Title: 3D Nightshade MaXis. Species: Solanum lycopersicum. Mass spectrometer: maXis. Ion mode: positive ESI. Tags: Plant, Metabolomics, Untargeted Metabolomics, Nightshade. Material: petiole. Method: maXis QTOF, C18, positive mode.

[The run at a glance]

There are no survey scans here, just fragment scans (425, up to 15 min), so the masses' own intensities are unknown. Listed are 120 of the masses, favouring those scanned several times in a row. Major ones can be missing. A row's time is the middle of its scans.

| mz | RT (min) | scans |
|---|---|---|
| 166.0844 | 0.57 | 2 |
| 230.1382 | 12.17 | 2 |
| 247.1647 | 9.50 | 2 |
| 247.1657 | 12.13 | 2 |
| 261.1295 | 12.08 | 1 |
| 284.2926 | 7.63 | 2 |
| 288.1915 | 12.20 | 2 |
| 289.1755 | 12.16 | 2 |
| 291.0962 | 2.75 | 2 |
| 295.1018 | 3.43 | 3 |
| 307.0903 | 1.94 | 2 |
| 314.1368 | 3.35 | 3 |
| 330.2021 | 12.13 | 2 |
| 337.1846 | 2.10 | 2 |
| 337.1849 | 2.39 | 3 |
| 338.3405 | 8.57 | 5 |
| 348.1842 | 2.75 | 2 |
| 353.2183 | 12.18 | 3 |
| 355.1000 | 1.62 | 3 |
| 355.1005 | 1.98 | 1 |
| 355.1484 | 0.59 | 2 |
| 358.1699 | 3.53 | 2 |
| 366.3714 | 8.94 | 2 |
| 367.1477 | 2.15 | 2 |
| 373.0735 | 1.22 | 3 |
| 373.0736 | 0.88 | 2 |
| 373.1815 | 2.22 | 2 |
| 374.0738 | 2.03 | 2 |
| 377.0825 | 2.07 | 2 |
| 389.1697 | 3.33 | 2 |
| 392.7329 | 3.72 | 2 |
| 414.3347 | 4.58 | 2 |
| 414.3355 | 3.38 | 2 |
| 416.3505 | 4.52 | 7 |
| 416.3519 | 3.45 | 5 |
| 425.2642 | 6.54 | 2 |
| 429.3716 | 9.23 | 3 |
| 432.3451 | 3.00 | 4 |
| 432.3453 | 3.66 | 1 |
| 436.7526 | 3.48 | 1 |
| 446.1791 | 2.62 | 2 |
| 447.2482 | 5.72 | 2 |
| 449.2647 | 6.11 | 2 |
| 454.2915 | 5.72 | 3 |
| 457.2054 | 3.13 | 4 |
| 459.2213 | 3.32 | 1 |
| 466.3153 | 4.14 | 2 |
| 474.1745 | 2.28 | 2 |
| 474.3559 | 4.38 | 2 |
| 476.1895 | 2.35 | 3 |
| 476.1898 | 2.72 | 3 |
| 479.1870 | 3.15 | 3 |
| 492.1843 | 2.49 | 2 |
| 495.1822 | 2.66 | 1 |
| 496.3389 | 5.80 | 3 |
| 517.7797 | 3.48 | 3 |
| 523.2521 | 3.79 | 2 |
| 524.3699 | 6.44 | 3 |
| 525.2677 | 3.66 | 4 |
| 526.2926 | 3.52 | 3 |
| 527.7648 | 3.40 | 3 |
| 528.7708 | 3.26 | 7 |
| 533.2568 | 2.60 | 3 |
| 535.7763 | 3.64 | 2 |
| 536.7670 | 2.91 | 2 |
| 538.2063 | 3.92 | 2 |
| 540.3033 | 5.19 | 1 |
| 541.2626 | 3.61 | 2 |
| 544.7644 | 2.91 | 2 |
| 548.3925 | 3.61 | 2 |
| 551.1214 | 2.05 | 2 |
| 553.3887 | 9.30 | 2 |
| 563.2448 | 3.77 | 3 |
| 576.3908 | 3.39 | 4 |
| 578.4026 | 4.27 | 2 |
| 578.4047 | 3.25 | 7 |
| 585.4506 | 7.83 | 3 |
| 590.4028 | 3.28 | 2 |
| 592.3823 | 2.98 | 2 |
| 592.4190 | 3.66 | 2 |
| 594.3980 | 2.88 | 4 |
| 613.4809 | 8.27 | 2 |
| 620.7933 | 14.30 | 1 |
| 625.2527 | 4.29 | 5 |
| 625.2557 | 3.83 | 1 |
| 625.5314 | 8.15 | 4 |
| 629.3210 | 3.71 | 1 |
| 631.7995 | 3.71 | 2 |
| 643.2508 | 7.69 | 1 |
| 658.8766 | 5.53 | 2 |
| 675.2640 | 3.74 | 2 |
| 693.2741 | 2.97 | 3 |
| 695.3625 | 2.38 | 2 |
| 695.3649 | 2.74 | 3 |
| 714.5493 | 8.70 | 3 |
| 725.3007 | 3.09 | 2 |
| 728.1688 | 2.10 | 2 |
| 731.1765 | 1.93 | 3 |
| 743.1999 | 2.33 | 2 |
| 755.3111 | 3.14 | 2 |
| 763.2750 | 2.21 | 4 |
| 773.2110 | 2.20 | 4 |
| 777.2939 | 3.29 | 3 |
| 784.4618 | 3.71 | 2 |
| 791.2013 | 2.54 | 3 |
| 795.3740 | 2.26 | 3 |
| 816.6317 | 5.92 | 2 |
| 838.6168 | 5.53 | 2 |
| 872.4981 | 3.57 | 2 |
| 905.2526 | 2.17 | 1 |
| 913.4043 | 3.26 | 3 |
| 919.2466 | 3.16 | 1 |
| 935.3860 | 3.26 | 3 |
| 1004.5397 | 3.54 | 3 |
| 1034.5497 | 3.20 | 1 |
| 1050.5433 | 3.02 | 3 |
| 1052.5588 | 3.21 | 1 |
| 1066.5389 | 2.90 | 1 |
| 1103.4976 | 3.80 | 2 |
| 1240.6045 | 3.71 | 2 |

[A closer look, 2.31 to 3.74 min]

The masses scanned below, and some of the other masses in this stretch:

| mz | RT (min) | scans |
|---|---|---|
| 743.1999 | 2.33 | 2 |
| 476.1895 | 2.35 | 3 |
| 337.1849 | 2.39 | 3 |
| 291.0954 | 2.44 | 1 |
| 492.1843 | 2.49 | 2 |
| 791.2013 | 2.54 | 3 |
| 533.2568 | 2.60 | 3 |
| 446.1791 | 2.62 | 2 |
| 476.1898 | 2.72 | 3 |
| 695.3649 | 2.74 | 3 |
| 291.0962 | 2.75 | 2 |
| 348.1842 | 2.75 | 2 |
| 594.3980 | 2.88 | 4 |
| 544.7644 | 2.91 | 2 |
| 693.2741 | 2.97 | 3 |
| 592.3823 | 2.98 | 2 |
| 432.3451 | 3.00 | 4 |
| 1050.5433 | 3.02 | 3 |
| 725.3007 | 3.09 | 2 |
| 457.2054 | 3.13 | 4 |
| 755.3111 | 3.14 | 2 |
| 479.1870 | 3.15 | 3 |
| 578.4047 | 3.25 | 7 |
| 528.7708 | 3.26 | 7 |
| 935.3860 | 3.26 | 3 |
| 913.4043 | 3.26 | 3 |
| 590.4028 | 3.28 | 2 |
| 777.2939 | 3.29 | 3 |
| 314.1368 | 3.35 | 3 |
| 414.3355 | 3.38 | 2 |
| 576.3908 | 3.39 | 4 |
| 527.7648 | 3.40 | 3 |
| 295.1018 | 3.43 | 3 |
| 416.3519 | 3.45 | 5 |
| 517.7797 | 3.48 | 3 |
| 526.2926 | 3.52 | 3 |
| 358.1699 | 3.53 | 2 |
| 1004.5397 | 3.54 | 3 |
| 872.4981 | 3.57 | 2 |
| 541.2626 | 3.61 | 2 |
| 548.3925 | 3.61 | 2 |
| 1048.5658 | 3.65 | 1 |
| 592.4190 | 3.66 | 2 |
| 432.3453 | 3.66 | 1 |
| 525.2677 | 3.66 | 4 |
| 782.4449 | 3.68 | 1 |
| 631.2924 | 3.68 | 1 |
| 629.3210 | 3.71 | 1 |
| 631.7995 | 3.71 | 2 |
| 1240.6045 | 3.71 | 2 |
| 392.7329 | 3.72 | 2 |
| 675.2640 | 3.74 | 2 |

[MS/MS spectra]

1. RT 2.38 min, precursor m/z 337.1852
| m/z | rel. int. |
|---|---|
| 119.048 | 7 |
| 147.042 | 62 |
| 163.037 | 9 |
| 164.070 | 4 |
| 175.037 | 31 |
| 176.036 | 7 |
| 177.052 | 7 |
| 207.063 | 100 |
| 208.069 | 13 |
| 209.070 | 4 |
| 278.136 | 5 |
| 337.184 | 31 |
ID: [M+H]+ of C16H24N4O4; best candidate, uncertain: Sinapoylagmatine, COc1cc(C=CC(=O)NCCCCN=C(N)N)cc(OC)c1O.
Peaks: 119.048 C8H7O+; 147.042 C7H5N3O+•; 163.037 C9H7O3+; 164.070 C9H10NO2+; 175.037 C10H7O3+; 177.052 C10H9O3+; 207.063 C11H11O4+; 278.136 C15H20NO4+ loss of CH5N3; 337.184 C16H25N4O4+ precursor
Possible structures for C16H24N4O4 [M+H]+ (probability): Sinapoylagmatine, COc1cc(C=CC(=O)NCCCCN=C(N)N)cc(OC)c1O, p=0.65; something else, p=0.35

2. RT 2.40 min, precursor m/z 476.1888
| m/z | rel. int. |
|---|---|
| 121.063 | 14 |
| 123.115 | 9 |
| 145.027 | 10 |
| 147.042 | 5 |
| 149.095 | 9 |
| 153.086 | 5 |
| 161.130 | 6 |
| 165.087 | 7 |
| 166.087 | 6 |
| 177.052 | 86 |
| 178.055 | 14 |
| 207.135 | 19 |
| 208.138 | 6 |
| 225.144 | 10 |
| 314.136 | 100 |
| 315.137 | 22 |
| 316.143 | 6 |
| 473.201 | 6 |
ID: Precursor loses C6H10O5 to 314.136. Fragments with one fitting formula: 149.095 C10H13O+. Formula: undetermined. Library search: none.

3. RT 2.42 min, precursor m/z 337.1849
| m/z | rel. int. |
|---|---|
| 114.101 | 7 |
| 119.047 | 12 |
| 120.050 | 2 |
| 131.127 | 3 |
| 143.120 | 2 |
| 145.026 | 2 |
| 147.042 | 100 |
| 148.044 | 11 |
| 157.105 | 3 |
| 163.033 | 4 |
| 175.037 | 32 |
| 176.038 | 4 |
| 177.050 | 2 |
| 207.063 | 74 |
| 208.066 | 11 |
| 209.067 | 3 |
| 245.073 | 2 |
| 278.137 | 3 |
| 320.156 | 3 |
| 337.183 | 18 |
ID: [M+H]+ of C16H24N4O4; best candidate, uncertain: Sinapoylagmatine, COc1cc(C=CC(=O)NCCCCN=C(N)N)cc(OC)c1O. Class: Cinnamic acids and derivatives.
Peaks: 114.101 C5H12N3+; 119.047 C8H7O+; 147.042 C9H7O2+; 175.037 C10H7O3+; 207.063 C11H11O4+; 337.183 C16H25N4O4+ precursor
Possible structures for C16H24N4O4 [M+H]+ (probability): Sinapoylagmatine, COc1cc(C=CC(=O)NCCCCN=C(N)N)cc(OC)c1O, p=0.64; something else, p=0.36

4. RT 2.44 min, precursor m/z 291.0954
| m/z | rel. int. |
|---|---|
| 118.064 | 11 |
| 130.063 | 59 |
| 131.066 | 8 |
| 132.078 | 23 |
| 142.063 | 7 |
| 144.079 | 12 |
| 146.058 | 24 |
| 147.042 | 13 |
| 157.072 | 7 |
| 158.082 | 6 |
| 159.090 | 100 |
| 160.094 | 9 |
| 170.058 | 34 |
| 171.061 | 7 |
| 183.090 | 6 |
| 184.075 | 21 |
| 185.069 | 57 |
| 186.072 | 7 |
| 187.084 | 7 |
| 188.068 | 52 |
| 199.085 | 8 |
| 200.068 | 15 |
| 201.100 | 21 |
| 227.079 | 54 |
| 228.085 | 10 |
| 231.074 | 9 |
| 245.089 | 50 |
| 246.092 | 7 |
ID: [M+H]+ of C14H14N2O5; best candidate, uncertain: Malonyltryptophan, O=C(O)CC(=O)NC(Cc1c[nH]c2ccccc12)C(=O)O. Class: Carboxylic acids and derivatives.
Peaks: 118.064 C8H8N+; 130.063 C9H8N+; 142.063 C10H8N+; 146.058 C9H8NO+; 147.042 C9H7O2+; 159.090 C10H11N2+; 170.058 C11H8NO+; 183.090 C12H11N2+; 185.069 C11H9N2O+; 187.084 C11H11N2O+; 188.068 C11H10NO2+; 199.085 C12H11N2O+ loss of C2H4O4; 201.100 C12H13N2O+ loss of C2H2O4; 227.079 C13H11N2O2+ loss of CH2O2 + H2O; 231.074 C12H11N2O3+ loss of C2H4O2
Possible structures for C14H14N2O5 [M+H]+ (probability): Malonyltryptophan, O=C(O)CC(=O)NC(Cc1c[nH]c2ccccc12)C(=O)O, p=0.67; something else, p=0.33

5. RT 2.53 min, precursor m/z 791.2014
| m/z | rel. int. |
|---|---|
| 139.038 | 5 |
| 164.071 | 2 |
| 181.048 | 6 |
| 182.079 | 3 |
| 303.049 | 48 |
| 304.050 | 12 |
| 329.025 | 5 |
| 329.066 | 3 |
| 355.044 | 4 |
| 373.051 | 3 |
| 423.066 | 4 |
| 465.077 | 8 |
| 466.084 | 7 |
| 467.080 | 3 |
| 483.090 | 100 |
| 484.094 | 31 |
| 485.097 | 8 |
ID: Ion formula probably C36H39O20+.
Peaks: 139.038 C7H7O3+; 181.048 C9H9O4+; 303.049 C15H11O7+; 329.025 C16H9O8+; 465.077 C24H17O10+; 483.090 C24H19O11+
Possible structures for C36H38O20 [M+H]+ (probability): CC1OC(OCC2OC(Oc3c(-c4ccc(O)c(O)c4)oc4c(C(CC(=O)O)c5ccc(O)c(O)c5)c(O)cc(O)c4c3=O)C(O)C(O)C2O)C(O)C(O)C1O (in silico), p=0.11; something else, p=0.89

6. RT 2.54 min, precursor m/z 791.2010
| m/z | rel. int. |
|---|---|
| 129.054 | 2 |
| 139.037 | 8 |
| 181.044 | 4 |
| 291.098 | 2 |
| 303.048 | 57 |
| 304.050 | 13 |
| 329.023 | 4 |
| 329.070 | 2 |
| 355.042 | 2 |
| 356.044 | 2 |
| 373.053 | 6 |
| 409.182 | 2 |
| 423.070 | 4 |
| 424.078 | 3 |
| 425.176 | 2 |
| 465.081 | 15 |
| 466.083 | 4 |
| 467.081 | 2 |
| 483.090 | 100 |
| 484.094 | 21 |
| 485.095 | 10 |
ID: Ion formula probably C36H39O20+.
Peaks: 139.037 C7H7O3+; 303.048 C15H11O7+; 373.053 C18H13O9+; 465.081 C24H17O10+; 483.090 C24H19O11+
Possible structures for C36H38O20 [M+H]+ (probability): CC1OC(OCC2OC(Oc3c(-c4ccc(O)c(O)c4)oc4c(C(CC(=O)O)c5ccc(O)c(O)c5)c(O)cc(O)c4c3=O)C(O)C(O)C2O)C(O)C(O)C1O (in silico), p=0.11; something else, p=0.89

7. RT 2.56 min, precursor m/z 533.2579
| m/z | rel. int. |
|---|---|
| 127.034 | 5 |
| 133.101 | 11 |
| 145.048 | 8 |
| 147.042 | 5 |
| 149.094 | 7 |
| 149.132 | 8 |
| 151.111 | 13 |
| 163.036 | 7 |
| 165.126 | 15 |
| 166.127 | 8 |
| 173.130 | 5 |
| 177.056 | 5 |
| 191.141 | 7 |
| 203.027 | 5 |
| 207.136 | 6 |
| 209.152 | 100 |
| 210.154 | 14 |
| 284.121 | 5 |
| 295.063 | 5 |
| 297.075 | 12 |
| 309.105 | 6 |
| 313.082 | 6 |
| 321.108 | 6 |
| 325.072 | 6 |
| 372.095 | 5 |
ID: Ion formula probably C25H41O12+. This scan alone may not settle the call.
Peaks: 145.048 C6H9O4+; 147.042 C9H7O2+; 149.132 C11H17+; 151.111 C10H15O+; 165.126 C11H17O+; 173.130 C13H17+; 191.141 C13H19O+; 207.136 C13H19O2+; 209.152 C13H21O2+; 295.063 C10H15O10+

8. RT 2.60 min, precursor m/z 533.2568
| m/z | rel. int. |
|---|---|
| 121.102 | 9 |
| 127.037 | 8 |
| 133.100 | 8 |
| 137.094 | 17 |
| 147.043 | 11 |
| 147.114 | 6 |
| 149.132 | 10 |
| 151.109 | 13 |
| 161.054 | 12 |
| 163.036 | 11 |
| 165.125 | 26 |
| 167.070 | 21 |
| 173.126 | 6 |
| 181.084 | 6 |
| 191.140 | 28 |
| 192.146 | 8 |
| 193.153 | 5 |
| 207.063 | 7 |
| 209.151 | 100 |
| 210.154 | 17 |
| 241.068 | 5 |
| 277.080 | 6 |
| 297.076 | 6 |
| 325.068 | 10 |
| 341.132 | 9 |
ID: Ion formula probably C25H41O12+. This scan alone may not settle the call. Much of the strong signal is not assigned to this ion.

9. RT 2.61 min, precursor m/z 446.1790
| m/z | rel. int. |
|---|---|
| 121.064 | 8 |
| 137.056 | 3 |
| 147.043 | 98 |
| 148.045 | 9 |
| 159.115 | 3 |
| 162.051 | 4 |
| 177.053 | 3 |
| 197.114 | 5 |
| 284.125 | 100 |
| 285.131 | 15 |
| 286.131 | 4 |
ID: Tentatively O=C(C=Cc1ccc(OC2OC(CO)C(O)C(O)C2O)cc1)NCCc1ccc(O)cc1 or a related isomer (C23H27NO8, [M+H]+).
Peaks: 121.064 C8H9O+; 147.043 C9H7O2+; 284.125 C17H18NO3+

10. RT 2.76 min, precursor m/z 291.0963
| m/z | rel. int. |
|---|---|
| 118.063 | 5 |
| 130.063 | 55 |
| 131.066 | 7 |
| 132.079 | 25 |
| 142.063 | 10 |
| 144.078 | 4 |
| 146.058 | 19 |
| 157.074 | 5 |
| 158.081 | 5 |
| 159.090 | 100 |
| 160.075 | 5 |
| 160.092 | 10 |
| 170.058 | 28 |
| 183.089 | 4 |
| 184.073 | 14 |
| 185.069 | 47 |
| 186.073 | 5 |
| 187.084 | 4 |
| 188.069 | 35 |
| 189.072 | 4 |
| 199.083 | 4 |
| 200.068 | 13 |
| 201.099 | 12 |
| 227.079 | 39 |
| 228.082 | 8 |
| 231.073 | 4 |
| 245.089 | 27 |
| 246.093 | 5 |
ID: [M+H]+ of C14H14N2O5; best candidate, uncertain: Malonyltryptophan, O=C(O)CC(=O)NC(Cc1c[nH]c2ccccc12)C(=O)O. Class: Carboxylic acids and derivatives.
Peaks: 130.063 C9H8N+; 157.074 C10H9N2+; 159.090 C10H11N2+; 160.075 C10H10NO+; 170.058 C11H8NO+; 183.089 C12H11N2+; 185.069 C11H9N2O+; 188.069 C11H10NO2+; 227.079 C13H11N2O2+ loss of CH2O2 + H2O; 245.089 C13H13N2O3+ loss of CH2O2
Possible structures for C14H14N2O5 [M+H]+ (probability): Malonyltryptophan, O=C(O)CC(=O)NC(Cc1c[nH]c2ccccc12)C(=O)O, p=0.67; something else, p=0.33

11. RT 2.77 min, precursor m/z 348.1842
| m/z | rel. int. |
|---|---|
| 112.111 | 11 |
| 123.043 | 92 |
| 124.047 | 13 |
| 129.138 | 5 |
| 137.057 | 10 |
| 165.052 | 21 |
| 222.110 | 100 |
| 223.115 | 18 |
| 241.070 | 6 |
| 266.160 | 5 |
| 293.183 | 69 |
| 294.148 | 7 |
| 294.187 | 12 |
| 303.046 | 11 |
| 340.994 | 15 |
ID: Fragments with one fitting formula: 129.138 C7H17N2+, 112.111 C7H14N+. Formula: undetermined. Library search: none.

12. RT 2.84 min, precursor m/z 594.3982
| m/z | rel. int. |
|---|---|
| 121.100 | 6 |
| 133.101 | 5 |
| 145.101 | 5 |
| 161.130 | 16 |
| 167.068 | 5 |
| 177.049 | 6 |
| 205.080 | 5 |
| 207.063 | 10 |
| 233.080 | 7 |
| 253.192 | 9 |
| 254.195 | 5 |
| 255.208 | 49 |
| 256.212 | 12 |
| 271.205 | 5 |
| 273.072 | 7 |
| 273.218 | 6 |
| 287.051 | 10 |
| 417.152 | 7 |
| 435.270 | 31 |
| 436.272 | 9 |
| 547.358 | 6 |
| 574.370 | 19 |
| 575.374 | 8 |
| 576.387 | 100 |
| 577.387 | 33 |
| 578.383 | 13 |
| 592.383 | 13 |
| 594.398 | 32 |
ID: Likely formula C33H55NO8 ([M+H]+, ion C33H56NO8+). Class: Steroids and steroid derivatives.
Peaks: 121.100 C9H13+; 133.101 C10H13+; 145.101 C11H13+; 207.063 C11H11O4+; 233.080 C13H13O4+; 253.192 C19H25+; 255.208 C19H27+; 271.205 C19H27O+; 273.218 C19H29O+; 435.270 C25H39O6+; 547.358 C32H51O7+ loss of CH5NO; 576.387 C33H54NO7+ loss of H2O; 594.398 C33H56NO8+ precursor
Possible structures for C33H55NO8 [M+H]+ (probability): CC1CNC2(OC3CC4C5CCC6CC(OC7OC(CO)C(O)C(O)C7O)CCC6(C)C5CCC4(C)C3C2C)C(O)C1 (in silico), p=0.18; something else, p=0.82

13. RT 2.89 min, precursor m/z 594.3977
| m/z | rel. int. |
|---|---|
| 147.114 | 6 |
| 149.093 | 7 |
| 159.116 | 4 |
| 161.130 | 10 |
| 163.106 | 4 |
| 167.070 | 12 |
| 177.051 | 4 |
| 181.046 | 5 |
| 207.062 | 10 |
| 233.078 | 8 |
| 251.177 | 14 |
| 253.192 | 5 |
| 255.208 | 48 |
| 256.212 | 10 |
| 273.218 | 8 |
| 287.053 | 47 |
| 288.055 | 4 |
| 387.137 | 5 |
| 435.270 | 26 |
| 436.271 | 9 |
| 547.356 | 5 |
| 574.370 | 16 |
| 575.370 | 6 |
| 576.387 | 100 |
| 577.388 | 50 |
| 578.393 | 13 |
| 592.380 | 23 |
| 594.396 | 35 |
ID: Likely formula C33H55NO8 ([M+H]+, ion C33H56NO8+).
Peaks: 159.116 C12H15+; 251.177 C19H23+; 253.192 C19H25+; 255.208 C19H27+; 273.218 C19H29O+; 287.053 C15H11O6+; 435.270 C25H39O6+; 547.356 C32H51O7+ loss of CH5NO; 576.387 C33H54NO7+ loss of H2O; 594.396 C33H56NO8+ precursor
Possible structures for C33H55NO8 [M+H]+ (probability): CC1CNC2(OC3CC4C5CCC6CC(OC7OC(CO)C(O)C(O)C7O)CCC6(C)C5CCC4(C)C3C2C)C(O)C1 (in silico), p=0.18; something else, p=0.82

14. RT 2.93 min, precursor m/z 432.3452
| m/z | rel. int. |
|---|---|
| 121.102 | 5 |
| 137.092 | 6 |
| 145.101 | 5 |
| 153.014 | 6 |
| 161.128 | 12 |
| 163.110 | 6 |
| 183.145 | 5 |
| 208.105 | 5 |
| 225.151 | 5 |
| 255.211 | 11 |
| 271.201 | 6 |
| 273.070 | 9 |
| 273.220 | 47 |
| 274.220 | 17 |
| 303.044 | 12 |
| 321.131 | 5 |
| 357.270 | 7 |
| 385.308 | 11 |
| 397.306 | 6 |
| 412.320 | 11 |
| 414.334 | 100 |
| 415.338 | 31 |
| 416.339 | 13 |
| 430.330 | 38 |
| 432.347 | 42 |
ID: Likely formula C27H45NO3 ([M+H]+, ion C27H46NO3+). Class: Steroids and steroid derivatives. This scan alone may not settle the call.
Peaks: 145.101 C11H13+; 163.110 C11H15O+; 273.220 C19H29O+; 385.308 C26H41O2+ loss of CH5NO; 397.306 C27H41O2+ loss of H2O + NH3; 414.334 C27H44NO2+ loss of H2O; 432.347 C27H46NO3+ precursor
Possible structures for C27H45NO3 [M+H]+ (probability): CC1CNC2(OC3CC4C5CCC6CC(O)CCC6(C)C5CCC4(C)C3C2C)C(O)C1, p=0.16; Peimine, CC1CCC2N(C1)CC1C3CC4C(CC(O)C5CC(O)CCC54C)C3CCC1C2(C)O, p=0.08; CC1CNC2C(C)C3C(CC4C5CCC6CC(O)CCC6(C)C5CCC43C)OC2(O)C1, p=0.08; CC1CNC2(CC1O)OC1CC3C4CCC5CC(O)CCC5(C)C4CCC3(C)C1C2C, p=0.04; something else, p=0.64

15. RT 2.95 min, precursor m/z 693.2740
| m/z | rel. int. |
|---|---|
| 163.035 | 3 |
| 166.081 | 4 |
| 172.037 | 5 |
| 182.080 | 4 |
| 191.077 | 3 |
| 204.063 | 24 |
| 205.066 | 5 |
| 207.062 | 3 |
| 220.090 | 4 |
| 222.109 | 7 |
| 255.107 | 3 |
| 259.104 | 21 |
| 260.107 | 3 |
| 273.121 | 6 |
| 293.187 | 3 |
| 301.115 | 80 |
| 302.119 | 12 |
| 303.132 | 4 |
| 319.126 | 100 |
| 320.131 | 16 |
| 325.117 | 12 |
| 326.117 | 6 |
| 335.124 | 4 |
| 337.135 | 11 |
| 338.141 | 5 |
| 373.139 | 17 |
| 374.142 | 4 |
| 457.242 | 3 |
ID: Likely formula C35H40N4O11 ([M+H]+, ion C35H41N4O11+).
Peaks: 172.037 C10H6NO2+; 182.080 C9H12NO3+; 204.063 C9H8N4O2+•; 259.104 C14H15N2O3+; 273.121 C15H17N2O3+; 301.115 C16H17N2O4+; 319.126 C16H19N2O5+; 325.117 C18H17N2O4+; 326.117 C10H20N3O9+; 337.135 C16H21N2O6+
Possible structures for C35H40N4O11 [M+H]+ (probability): COC(=O)C1C(=O)c2c([nH]c(Cc3[nH]c(C=O)c(C)c3CCO)c2C)C1c1[nH]c(C=C2NC(=O)C(C(O)CO)=C2CO)c(C)c1CCC(=O)O (in silico), p=0.11; something else, p=0.89

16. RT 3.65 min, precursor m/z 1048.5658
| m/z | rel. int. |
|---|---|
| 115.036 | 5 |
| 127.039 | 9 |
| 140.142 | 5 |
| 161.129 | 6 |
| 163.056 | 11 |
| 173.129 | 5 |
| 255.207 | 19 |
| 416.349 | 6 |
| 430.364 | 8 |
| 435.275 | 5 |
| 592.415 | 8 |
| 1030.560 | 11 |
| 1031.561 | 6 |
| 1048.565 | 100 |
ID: Ion formula probably C51H86NO21+. This scan alone may not settle the call.

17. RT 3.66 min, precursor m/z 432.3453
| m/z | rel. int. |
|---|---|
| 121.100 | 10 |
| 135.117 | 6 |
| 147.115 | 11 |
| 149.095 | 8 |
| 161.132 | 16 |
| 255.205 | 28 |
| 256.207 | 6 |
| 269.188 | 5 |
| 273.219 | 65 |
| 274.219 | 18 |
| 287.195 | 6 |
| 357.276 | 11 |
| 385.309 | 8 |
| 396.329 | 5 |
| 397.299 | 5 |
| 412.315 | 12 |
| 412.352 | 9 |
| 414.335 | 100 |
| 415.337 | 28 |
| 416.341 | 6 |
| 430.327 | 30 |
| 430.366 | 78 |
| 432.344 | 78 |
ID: Ion formula C27H46NO3+; adduct and structure open. This scan alone may not settle the call.

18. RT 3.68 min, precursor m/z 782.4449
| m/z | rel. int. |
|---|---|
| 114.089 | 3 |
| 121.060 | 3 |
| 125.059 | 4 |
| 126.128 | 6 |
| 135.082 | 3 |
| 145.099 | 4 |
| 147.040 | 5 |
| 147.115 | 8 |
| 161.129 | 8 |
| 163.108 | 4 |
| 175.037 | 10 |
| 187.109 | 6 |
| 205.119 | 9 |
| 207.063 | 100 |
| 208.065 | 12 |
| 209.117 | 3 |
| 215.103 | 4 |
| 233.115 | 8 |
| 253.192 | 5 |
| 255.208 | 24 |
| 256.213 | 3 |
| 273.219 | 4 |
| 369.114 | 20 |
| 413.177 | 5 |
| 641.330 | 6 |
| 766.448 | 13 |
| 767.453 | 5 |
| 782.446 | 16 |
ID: Ion formula probably C44H64NO11+.
Peaks: 125.059 C7H9O2+; 126.128 C8H16N+; 147.115 C11H15+; 207.063 C11H11O4+; 233.115 C14H17O3+; 253.192 C19H25+; 255.208 C19H27+; 273.219 C19H29O+; 369.114 C17H21O9+; 413.177 C20H29O9+; 641.330 C36H49O10+; 782.446 C44H64NO11+ precursor

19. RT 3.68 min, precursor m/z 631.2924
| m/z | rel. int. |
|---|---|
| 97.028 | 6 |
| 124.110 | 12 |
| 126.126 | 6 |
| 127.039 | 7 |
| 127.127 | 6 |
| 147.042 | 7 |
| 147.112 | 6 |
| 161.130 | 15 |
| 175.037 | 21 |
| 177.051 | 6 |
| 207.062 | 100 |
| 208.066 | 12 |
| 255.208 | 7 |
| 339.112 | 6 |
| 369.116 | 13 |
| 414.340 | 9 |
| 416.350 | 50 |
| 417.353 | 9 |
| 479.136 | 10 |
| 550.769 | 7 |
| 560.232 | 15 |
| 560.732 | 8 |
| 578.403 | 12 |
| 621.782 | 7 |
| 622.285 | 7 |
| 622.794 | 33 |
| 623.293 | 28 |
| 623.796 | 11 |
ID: Fragments with one fitting formula: 127.039 C6H7O3+, 97.028 C5H5O2+. Formula: undetermined. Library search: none.

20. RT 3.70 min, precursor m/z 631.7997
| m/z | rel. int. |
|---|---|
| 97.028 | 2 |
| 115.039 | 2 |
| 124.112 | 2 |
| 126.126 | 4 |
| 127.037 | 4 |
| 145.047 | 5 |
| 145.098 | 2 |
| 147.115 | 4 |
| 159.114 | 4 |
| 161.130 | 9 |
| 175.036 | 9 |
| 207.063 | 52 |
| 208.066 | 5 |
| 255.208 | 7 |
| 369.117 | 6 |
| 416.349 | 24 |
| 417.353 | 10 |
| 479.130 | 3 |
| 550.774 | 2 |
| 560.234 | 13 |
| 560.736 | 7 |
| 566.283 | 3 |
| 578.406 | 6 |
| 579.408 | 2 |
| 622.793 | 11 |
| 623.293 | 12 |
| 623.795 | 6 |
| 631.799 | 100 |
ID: Fragments with one fitting formula: 161.130 C12H17+, 126.126 C8H16N+. Formula: undetermined. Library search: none.

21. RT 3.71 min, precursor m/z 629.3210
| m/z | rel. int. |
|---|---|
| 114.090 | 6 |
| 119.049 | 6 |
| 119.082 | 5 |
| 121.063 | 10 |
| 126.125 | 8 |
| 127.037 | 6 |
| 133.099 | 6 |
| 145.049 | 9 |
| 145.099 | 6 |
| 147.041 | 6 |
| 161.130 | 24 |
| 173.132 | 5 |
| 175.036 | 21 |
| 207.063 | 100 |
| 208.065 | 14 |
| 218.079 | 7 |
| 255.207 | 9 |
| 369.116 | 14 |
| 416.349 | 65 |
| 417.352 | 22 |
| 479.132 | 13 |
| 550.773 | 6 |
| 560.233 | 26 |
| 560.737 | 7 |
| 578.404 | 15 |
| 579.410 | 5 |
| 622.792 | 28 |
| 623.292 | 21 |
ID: Fragments with one fitting formula: 145.099 C11H13+, 133.099 C10H13+. Formula: undetermined. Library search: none.

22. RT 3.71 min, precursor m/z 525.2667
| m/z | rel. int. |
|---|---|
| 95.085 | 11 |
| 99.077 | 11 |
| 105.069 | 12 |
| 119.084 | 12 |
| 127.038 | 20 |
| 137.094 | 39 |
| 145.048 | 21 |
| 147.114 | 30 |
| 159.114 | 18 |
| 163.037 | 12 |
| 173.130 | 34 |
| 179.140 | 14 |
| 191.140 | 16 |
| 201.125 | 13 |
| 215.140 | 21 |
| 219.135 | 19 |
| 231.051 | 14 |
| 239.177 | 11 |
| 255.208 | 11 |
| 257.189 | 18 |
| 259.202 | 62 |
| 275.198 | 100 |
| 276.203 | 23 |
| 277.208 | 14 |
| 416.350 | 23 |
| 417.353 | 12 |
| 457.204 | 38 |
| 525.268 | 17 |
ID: Precursor loses C5H8 to 457.204. Fragments with one fitting formula: 127.038 C6H7O3+, 119.084 C9H11+, 105.069 C8H9+, 95.085 C7H11+. Formula: undetermined. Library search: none.

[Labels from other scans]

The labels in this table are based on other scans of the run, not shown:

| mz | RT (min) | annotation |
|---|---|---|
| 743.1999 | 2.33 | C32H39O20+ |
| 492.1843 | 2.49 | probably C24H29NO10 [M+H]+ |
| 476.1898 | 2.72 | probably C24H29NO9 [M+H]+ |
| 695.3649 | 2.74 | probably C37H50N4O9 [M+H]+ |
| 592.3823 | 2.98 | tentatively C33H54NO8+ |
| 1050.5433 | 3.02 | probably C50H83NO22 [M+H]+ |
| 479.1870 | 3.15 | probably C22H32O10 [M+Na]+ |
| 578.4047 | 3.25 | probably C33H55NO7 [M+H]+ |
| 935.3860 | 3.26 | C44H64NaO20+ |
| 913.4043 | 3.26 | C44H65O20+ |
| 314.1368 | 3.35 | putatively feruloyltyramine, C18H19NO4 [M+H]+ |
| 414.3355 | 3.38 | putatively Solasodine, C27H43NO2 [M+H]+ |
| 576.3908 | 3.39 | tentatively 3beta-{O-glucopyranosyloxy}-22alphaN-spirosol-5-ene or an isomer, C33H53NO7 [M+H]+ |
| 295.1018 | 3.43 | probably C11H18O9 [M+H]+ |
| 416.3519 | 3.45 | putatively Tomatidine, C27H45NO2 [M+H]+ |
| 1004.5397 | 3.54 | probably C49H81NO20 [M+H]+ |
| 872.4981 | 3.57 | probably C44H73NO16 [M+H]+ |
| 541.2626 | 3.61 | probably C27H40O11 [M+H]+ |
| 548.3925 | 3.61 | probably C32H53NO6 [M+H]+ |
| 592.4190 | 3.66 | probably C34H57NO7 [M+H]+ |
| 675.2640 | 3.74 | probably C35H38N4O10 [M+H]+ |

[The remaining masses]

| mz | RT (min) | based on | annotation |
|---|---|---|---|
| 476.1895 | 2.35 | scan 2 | unlabelled |
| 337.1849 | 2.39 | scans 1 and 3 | tentatively Sinapoylagmatine, C16H24N4O4 [M+H]+ |
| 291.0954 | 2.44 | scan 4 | tentatively Malonyltryptophan, C14H14N2O5 [M+H]+ |
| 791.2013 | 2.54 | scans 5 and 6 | tentatively C36H39O20+ |
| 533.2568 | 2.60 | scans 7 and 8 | tentatively C25H41O12+ |
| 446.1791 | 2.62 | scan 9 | tentatively O=C(C=Cc1ccc(OC2OC(CO)C(O)C(O)C2O)cc1)NCCc1ccc(O)cc1 or an isomer, C23H27NO8 [M+H]+ |
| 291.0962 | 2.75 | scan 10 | tentatively Malonyltryptophan, C14H14N2O5 [M+H]+ |
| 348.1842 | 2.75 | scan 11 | unlabelled |
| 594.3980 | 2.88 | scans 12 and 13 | probably C33H55NO8 [M+H]+ |
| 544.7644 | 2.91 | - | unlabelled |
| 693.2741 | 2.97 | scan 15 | probably C35H40N4O11 [M+H]+ |
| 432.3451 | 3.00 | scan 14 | probably C27H45NO3 [M+H]+ |
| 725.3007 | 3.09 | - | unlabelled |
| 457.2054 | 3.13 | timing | probably [M+H]+ of the molecule that gives 479.1870 (C22H32O10) |
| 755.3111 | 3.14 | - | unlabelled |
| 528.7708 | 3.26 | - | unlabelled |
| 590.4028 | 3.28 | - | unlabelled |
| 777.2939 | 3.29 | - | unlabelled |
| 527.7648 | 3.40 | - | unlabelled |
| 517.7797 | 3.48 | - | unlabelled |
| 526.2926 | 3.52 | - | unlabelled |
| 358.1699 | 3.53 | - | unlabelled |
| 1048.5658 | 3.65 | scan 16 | tentatively C51H86NO21+ |
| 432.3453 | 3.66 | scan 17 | probably C27H46NO3+ |
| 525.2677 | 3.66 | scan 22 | unlabelled |
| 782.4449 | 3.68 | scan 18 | tentatively C44H64NO11+ |
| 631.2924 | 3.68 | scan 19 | unlabelled |
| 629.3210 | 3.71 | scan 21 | unlabelled |
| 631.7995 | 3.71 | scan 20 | unlabelled |
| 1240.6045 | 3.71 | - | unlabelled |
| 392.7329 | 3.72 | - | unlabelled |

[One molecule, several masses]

- At 3.15 min, 2 masses probably come from one molecule, C22H32O10: 479.1870 [M+Na]+ and 457.2054 [M+H]+.